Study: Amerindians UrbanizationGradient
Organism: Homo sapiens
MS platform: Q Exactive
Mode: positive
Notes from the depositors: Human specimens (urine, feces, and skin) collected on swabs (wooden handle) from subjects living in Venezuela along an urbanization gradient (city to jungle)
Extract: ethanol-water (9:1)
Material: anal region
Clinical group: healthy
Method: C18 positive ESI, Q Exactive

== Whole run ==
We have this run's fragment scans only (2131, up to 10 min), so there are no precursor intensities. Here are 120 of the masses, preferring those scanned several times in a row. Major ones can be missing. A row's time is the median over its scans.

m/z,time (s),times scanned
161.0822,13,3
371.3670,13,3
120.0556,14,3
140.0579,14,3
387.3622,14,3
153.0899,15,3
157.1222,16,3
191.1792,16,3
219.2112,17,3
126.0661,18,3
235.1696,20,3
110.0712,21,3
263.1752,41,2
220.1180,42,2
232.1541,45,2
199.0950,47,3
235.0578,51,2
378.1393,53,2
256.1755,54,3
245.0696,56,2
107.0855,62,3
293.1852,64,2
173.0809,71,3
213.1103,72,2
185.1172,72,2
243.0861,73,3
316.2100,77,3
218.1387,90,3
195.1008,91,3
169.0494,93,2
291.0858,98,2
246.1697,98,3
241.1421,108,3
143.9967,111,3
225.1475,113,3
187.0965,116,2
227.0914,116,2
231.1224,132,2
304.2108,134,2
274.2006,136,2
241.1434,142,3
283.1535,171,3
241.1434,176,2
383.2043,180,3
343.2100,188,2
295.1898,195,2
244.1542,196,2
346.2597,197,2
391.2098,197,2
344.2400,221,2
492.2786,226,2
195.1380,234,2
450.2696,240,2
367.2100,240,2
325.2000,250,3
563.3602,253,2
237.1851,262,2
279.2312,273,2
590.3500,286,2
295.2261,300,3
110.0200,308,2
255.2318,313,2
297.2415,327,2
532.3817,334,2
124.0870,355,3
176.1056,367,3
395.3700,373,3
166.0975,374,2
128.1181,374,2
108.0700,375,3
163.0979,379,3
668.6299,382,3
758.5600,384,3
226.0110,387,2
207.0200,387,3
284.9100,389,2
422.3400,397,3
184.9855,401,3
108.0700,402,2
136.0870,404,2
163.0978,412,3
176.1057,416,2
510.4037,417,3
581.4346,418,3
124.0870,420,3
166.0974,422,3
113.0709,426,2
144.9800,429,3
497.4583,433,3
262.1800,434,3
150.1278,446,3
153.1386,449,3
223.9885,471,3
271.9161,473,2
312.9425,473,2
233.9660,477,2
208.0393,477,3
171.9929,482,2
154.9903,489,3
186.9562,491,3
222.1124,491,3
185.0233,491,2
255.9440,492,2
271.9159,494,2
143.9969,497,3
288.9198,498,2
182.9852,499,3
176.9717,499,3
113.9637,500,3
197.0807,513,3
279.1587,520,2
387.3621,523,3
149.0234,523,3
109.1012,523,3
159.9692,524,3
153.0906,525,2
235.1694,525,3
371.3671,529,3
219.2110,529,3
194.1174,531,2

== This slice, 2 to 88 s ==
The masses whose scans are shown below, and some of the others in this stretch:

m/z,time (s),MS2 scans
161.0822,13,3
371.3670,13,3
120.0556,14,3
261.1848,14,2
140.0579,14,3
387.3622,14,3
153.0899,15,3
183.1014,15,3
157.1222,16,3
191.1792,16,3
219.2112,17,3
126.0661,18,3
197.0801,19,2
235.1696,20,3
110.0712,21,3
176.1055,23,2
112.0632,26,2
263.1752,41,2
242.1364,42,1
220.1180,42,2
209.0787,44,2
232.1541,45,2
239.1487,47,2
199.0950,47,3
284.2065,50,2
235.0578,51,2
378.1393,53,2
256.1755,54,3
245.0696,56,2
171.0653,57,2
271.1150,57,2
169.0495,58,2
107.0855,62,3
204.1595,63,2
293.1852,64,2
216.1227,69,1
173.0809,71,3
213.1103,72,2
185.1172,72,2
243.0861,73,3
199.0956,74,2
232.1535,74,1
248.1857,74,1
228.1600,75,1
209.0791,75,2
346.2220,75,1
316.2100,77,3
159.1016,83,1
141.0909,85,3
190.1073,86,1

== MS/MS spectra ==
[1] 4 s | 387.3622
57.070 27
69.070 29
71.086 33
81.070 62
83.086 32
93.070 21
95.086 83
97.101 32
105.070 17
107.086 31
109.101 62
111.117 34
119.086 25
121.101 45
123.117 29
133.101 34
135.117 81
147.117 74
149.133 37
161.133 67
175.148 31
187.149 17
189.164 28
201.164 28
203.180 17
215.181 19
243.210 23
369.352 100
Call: Ion C27H47O+, likely [M+H]+ of C27H46O; structure open. Likely class: Steroids and steroid derivatives.
Ranked candidates for C27H46O [M+H]+:
- Cholestan-3-One, CC(C)CCCC(C)C1CCC2C3CCC4CC(=O)CCC4(C)C3CCC12C: 0.17
- CC(C)CCCC(C)C1CCC2C3CCC4CC(O)CCC45CC35CCC12C: 0.05
- not listed: 0.78
Peak assignments:
- 369.352: C27H45+
- 243.210: C18H27+
- 215.181: C16H23+
- 203.180: C15H23+
- 201.164: C15H21+
- 189.164: C14H21+
- 187.149: C14H19+
- 175.148: C13H19+
- 161.133: C12H17+
- 149.133: C11H17+
- 147.117: C11H15+
- 135.117: C10H15+
- 123.117: C9H15+
- 119.086: C9H11+
- 111.117: C8H15+
- 109.101: C8H13+
- 107.086: C8H11+
- 105.070: C8H9+
- 97.101: C7H13+
- 95.086: C7H11+
- 93.070: C7H9+
- 83.086: C6H11+
- 81.070: C6H9+
- 71.086: C5H11+
- 69.070: C5H9+
- 57.070: C4H9+

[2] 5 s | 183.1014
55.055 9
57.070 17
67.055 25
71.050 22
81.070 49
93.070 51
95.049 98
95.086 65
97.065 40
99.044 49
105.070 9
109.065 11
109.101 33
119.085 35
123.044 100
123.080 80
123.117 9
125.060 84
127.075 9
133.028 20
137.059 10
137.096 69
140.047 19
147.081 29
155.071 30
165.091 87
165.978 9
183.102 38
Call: Ion formula C10H15O3+; adduct and structure open.
Peak assignments:
- 183.102: C10H15O3+ (precursor)
- 165.091: C10H13O2+
- 155.071: C8H11O3+
- 147.081: C10H11O+
- 140.047: C7H8O3+•
- 137.096: C9H13O+
- 137.059: C8H9O2+
- 127.075: C7H11O2+
- 125.060: C7H9O2+
- 123.044: C7H7O2+
- 119.085: C9H11+
- 109.101: C8H13+
- 109.065: C7H9O+
- 105.070: C8H9+
- 99.044: C5H7O2+
- 97.065: C6H9O+
- 95.086: C7H11+
- 95.049: C6H7O+
- 93.070: C7H9+
- 81.070: C6H9+
- 71.050: C4H7O+
- 67.055: C5H7+
- 57.070: C4H9+
- 55.055: C4H7+

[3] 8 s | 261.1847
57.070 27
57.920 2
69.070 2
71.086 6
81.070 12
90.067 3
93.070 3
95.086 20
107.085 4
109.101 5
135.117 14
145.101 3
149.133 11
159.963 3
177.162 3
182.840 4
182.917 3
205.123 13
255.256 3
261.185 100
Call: Ion formula C17H25O2+; adduct and structure open.
Ranked candidates for C17H24O2 [M+H]+:
- 3-(3,5-ditert-butyl-4-hydroxyphenyl)prop-1-en-1-one, CC(C)(C)c1cc(CC=C=O)cc(C(C)(C)C)c1O: 0.12
- not listed: 0.88
Peak assignments:
- 261.185: C17H25O2+ (precursor)
- 205.123: C13H17O2+
- 149.133: C11H17+
- 145.101: C11H13+
- 135.117: C10H15+
- 109.101: C8H13+
- 107.085: C8H11+
- 95.086: C7H11+
- 93.070: C7H9+
- 81.070: C6H9+
- 71.086: C5H11+
- 69.070: C5H9+
- 57.070: C4H9+

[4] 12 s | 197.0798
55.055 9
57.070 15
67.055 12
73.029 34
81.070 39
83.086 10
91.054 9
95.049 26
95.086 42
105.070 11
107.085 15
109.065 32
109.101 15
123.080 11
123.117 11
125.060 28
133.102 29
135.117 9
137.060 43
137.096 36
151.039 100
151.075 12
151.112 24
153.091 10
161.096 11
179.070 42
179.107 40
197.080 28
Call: Ion formula C10H13O4+; adduct and structure open.
Ranked candidates for C10H12O4 [M+H]+:
- Cantharidin, CC12C(=O)OC(=O)C1(C)C1CCC2O1: 0.14
- not listed: 0.86
Peak assignments:
- 197.080: C10H13O4+ (precursor)
- 179.070: C10H11O3+
- 153.091: C9H13O2+
- 151.075: C9H11O2+
- 151.039: C8H7O3+
- 137.060: C8H9O2+
- 125.060: C7H9O2+
- 109.101: C8H13+
- 109.065: C7H9O+
- 107.085: C8H11+
- 105.070: C8H9+
- 95.086: C7H11+
- 95.049: C6H7O+
- 91.054: C7H7+
- 83.086: C6H11+
- 81.070: C6H9+
- 73.029: C3H5O2+
- 67.055: C5H7+
- 57.070: C4H9+
- 55.055: C4H7+

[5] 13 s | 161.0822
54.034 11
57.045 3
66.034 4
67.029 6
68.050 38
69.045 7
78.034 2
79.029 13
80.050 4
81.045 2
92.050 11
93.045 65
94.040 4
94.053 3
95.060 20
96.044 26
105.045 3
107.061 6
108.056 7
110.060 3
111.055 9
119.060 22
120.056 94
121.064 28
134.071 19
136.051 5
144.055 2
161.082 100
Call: Ion formula C8H9N4+; adduct and structure open.
Peak assignments:
- 161.082: C8H9N4+ (precursor)
- 134.071: C7H8N3+
- 121.064: C6H7N3+•
- 120.056: C6H6N3+
- 119.060: C7H7N2+
- 108.056: C5H6N3+
- 107.061: C6H7N2+
- 95.060: C5H7N2+
- 94.040: C4H4N3+
- 93.045: C5H5N2+
- 92.050: C6H6N+
- 79.029: C4H3N2+
- 69.045: C3H5N2+
- 68.050: C4H6N+
- 67.029: C3H3N2+
- 66.034: C4H4N+
- 54.034: C3H4N+

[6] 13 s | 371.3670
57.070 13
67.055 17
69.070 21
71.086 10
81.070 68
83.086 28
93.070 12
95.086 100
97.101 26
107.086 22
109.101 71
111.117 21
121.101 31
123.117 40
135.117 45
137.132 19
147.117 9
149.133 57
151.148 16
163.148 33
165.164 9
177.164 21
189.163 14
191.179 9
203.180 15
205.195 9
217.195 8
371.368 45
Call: Ion formula C27H47+; adduct and structure open. Likely class: Steroids and steroid derivatives.
Peak assignments:
- 371.368: C27H47+ (precursor)
- 217.195: C16H25+
- 205.195: C15H25+
- 203.180: C15H23+
- 191.179: C14H23+
- 189.163: C14H21+
- 177.164: C13H21+
- 165.164: C12H21+
- 163.148: C12H19+
- 151.148: C11H19+
- 149.133: C11H17+
- 147.117: C11H15+
- 137.132: C10H17+
- 135.117: C10H15+
- 123.117: C9H15+
- 111.117: C8H15+
- 109.101: C8H13+
- 107.086: C8H11+
- 97.101: C7H13+
- 95.086: C7H11+
- 93.070: C7H9+
- 83.086: C6H11+
- 81.070: C6H9+
- 71.086: C5H11+
- 69.070: C5H9+
- 67.055: C5H7+
- 57.070: C4H9+

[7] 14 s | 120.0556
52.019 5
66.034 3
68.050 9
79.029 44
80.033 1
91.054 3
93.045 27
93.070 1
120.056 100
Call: Ion formula C6H6N3+; adduct and structure open.
Peak assignments:
- 120.056: C6H6N3+ (precursor)
- 93.045: C5H5N2+
- 79.029: C4H3N2+
- 66.034: C4H4N+
- 52.019: C3H2N+

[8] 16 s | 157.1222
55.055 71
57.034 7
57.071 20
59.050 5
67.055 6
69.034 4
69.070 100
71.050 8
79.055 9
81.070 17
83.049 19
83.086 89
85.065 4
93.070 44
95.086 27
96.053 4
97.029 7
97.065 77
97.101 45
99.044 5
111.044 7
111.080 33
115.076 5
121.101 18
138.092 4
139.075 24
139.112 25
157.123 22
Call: Ion C9H17O2+, likely [M+H]+ of C9H16O2; structure open. Likely class: Lactones.
Ranked candidates for C9H16O2 [M+H]+:
- Hept-trans-2-en-1-yl acetate, CCCCC=CCOC(C)=O: 0.07
- hex-2-en-1-yl propanoate, CCCC=CCOC(=O)CC: 0.06
- Delta-nonalactone, CCCCC1CCCC(=O)O1: 0.04
- Allyl hexanoate, C=CCOC(=O)CCCCC: 0.03
- not listed: 0.80
Peak assignments:
- 157.123: C9H17O2+ (precursor)
- 139.112: C9H15O+
- 115.076: C6H11O2+
- 111.080: C7H11O+
- 99.044: C5H7O2+
- 97.101: C7H13+
- 97.065: C6H9O+
- 95.086: C7H11+
- 93.070: C7H9+
- 83.086: C6H11+
- 83.049: C5H7O+
- 81.070: C6H9+
- 79.055: C6H7+
- 71.050: C4H7O+
- 69.070: C5H9+
- 69.034: C4H5O+
- 67.055: C5H7+
- 59.050: C3H7O+
- 57.071: C4H9+
- 57.034: C3H5O+
- 55.055: C4H7+

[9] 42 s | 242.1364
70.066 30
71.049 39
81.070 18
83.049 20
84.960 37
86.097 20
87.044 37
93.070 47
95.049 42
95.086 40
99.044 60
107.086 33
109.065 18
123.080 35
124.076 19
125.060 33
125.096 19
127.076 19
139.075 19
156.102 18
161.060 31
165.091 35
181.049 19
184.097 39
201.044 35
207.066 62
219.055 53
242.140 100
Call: Ion formula C10H21NNaO4+; adduct and structure open. This ion alone may not settle the call.
Peak assignments:
- 165.091: C10H13O2+
- 156.102: C8H14NO2+
- 139.075: C8H11O2+
- 127.076: C7H11O2+
- 125.060: C7H9O2+
- 124.076: C7H10NO+
- 109.065: C7H9O+
- 107.086: C8H11+
- 99.044: C5H7O2+
- 95.086: C7H11+
- 95.049: C6H7O+
- 93.070: C7H9+
- 87.044: C4H7O2+
- 86.097: C5H12N+
- 83.049: C5H7O+
- 81.070: C6H9+
- 71.049: C4H7O+
- 70.066: C4H8N+

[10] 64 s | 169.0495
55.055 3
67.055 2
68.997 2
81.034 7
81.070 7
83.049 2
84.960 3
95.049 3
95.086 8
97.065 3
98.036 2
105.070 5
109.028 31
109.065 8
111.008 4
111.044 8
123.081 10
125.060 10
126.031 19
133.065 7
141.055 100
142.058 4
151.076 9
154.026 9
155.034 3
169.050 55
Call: Ion C8H9O4+, likely [M+H]+ of C8H8O4; structure open.
Peak assignments:
- 169.050: C8H9O4+ (precursor)
- 141.055: C7H9O3+
- 126.031: C6H6O3+•
- 125.060: C7H9O2+
- 111.044: C6H7O2+
- 111.008: C5H3O3+
- 109.028: C6H5O2+
- 81.070: C6H9+
- 81.034: C5H5O+

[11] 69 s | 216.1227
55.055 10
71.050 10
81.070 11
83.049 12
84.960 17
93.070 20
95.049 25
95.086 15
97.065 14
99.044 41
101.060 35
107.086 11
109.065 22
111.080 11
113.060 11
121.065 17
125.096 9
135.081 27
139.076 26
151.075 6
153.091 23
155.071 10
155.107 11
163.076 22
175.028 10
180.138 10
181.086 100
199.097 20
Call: Ion formula C10H18NO4+; adduct and structure open.
Peak assignments:
- 199.097: C10H15O4+
- 181.086: C10H13O3+
- 163.076: C10H11O2+
- 155.107: C9H15O2+
- 155.071: C8H11O3+
- 153.091: C9H13O2+
- 151.075: C9H11O2+
- 139.076: C8H11O2+
- 135.081: C9H11O+
- 121.065: C8H9O+
- 113.060: C6H9O2+
- 111.080: C7H11O+
- 109.065: C7H9O+
- 107.086: C8H11+
- 101.060: C5H9O2+
- 99.044: C5H7O2+
- 97.065: C6H9O+
- 95.086: C7H11+
- 95.049: C6H7O+
- 93.070: C7H9+
- 83.049: C5H7O+
- 81.070: C6H9+
- 71.050: C4H7O+
- 55.055: C4H7+

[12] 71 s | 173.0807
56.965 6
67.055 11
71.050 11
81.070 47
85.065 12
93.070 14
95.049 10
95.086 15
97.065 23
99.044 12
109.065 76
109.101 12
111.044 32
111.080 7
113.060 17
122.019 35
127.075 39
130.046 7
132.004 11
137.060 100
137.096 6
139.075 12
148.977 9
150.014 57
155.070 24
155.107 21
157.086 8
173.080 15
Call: Ion formula C8H13O4+; adduct and structure open.
Peak assignments:
- 173.080: C8H13O4+ (precursor)
- 155.070: C8H11O3+
- 137.060: C8H9O2+
- 127.075: C7H11O2+
- 113.060: C6H9O2+
- 111.080: C7H11O+
- 111.044: C6H7O2+
- 109.065: C7H9O+
- 99.044: C5H7O2+
- 97.065: C6H9O+
- 95.086: C7H11+
- 95.049: C6H7O+
- 93.070: C7H9+
- 85.065: C5H9O+
- 81.070: C6H9+
- 71.050: C4H7O+
- 67.055: C5H7+

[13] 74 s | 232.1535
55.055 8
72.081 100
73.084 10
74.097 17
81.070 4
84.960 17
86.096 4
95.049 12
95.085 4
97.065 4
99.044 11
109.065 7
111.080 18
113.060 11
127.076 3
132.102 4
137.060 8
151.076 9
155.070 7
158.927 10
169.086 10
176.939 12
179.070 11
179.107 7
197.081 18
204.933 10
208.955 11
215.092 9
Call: Ion formula C11H22NO4+; adduct and structure open.
Peak assignments:
- 179.107: C11H15O2+
- 169.086: C9H13O3+
- 155.070: C8H11O3+
- 151.076: C9H11O2+
- 137.060: C8H9O2+
- 113.060: C6H9O2+
- 111.080: C7H11O+
- 109.065: C7H9O+
- 99.044: C5H7O2+
- 95.049: C6H7O+
- 55.055: C4H7+

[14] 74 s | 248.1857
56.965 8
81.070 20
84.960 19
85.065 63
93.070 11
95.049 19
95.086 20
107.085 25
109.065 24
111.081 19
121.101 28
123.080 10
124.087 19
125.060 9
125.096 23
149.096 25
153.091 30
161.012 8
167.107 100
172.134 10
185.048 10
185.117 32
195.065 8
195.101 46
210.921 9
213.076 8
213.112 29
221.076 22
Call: Ion C12H26NO4+, likely [M+NH4]+ of C12H22O4; structure open.
Peak assignments:
- 185.117: C10H17O3+
- 172.134: C9H18NO2+
- 167.107: C10H15O2+
- 153.091: C9H13O2+
- 149.096: C10H13O+
- 125.060: C7H9O2+
- 111.081: C7H11O+
- 109.065: C7H9O+
- 107.085: C8H11+
- 95.086: C7H11+
- 95.049: C6H7O+
- 93.070: C7H9+
- 85.065: C5H9O+
- 81.070: C6H9+

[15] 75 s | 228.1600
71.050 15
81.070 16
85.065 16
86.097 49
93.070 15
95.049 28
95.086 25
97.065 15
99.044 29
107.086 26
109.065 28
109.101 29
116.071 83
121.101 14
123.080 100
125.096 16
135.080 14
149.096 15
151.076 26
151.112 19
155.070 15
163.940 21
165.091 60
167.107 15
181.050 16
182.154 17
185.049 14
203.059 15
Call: Ion formula C12H22NO3+; adduct and structure open.
Peak assignments:
- 182.154: C11H20NO+
- 167.107: C10H15O2+
- 165.091: C10H13O2+
- 155.070: C8H11O3+
- 151.112: C10H15O+
- 151.076: C9H11O2+
- 149.096: C10H13O+
- 135.080: C9H11O+
- 109.101: C8H13+
- 109.065: C7H9O+
- 107.086: C8H11+
- 99.044: C5H7O2+
- 97.065: C6H9O+
- 95.086: C7H11+
- 95.049: C6H7O+
- 93.070: C7H9+
- 85.065: C5H9O+
- 81.070: C6H9+
- 71.050: C4H7O+

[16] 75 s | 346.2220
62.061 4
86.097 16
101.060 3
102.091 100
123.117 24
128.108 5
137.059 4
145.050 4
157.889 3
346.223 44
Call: Ion formula C17H32NO6+; adduct and structure open.
Peak assignments:
- 346.223: C17H32NO6+ (precursor)
- 137.059: C8H9O2+
- 128.108: C7H14NO+
- 123.117: C9H15+
- 102.091: C5H12NO+
- 86.097: C5H12N+

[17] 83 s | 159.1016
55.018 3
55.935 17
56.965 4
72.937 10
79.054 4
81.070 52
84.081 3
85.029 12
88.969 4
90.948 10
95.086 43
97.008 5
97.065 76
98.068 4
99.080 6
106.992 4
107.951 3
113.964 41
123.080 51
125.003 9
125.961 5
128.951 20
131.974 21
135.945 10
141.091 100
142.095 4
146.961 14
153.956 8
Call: Ion C8H15O3+, likely [M+H]+ of C8H14O3; structure open.
Peak assignments:
- 141.091: C8H13O2+
- 99.080: C6H11O+
- 97.065: C6H9O+
- 95.086: C7H11+
- 85.029: C4H5O2+
- 81.070: C6H9+
- 79.054: C6H7+

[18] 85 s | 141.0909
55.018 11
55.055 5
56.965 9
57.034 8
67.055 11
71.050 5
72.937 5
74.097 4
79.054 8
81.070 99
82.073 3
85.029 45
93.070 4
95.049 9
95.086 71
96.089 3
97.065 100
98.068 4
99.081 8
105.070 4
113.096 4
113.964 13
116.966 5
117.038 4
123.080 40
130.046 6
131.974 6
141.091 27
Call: Ion formula C8H13O2+; adduct and structure open.
Peak assignments:
- 141.091: C8H13O2+ (precursor)
- 99.081: C6H11O+
- 97.065: C6H9O+
- 95.086: C7H11+
- 95.049: C6H7O+
- 85.029: C4H5O2+
- 81.070: C6H9+
- 79.054: C6H7+
- 71.050: C4H7O+
- 67.055: C5H7+
- 57.034: C3H5O+
- 55.055: C4H7+
- 55.018: C3H3O+

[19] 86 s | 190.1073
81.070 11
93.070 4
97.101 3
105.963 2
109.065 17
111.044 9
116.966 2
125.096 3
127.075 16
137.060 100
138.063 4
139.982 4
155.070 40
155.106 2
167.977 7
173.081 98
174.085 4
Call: Ion formula C8H16NO4+; adduct and structure open.
Peak assignments:
- 173.081: C8H13O4+
- 155.070: C8H11O3+
- 137.060: C8H9O2+
- 127.075: C7H11O2+
- 111.044: C6H7O2+
- 109.065: C7H9O+
- 81.070: C6H9+

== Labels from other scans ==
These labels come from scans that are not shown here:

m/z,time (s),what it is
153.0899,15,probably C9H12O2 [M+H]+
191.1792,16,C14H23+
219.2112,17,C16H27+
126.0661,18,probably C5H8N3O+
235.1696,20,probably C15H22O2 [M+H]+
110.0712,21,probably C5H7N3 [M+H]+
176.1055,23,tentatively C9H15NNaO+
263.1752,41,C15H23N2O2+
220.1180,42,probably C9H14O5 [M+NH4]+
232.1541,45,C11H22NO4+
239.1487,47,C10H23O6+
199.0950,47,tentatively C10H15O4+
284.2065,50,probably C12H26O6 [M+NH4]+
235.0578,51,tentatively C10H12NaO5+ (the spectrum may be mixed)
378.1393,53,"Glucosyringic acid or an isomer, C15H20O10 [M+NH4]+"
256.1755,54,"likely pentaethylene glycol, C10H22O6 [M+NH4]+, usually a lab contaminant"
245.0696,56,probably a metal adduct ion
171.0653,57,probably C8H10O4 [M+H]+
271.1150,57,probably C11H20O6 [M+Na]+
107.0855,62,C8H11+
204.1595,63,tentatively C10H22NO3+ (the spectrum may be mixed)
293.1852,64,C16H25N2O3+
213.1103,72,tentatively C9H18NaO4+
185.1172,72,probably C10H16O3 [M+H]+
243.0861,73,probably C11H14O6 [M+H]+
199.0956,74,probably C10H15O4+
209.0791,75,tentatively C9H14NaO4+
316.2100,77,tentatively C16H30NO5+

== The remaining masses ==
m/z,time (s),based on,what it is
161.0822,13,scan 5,C8H9N4+
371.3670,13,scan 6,C27H47+
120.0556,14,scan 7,C6H6N3+
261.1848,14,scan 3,C17H25O2+
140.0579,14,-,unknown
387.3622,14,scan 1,probably C27H46O [M+H]+
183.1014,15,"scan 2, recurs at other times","C10H15O3+ (perhaps background, or a peak's tail)"
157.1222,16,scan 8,probably C9H16O2 [M+H]+
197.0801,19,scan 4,C10H13O4+
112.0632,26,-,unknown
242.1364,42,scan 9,probably C10H21NNaO4+
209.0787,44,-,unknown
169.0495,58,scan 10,probably C8H8O4 [M+H]+
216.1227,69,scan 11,C10H18NO4+
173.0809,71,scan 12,C8H13O4+
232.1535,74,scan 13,C11H22NO4+
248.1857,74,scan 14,probably C12H22O4 [M+NH4]+
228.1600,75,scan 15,C12H22NO3+
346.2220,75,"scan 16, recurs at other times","C17H32NO6+ (perhaps background, or a peak's tail)"
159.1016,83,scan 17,probably C8H14O3 [M+H]+
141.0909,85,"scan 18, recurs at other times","C8H13O2+ (perhaps background, or a peak's tail)"
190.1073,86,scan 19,C8H16NO4+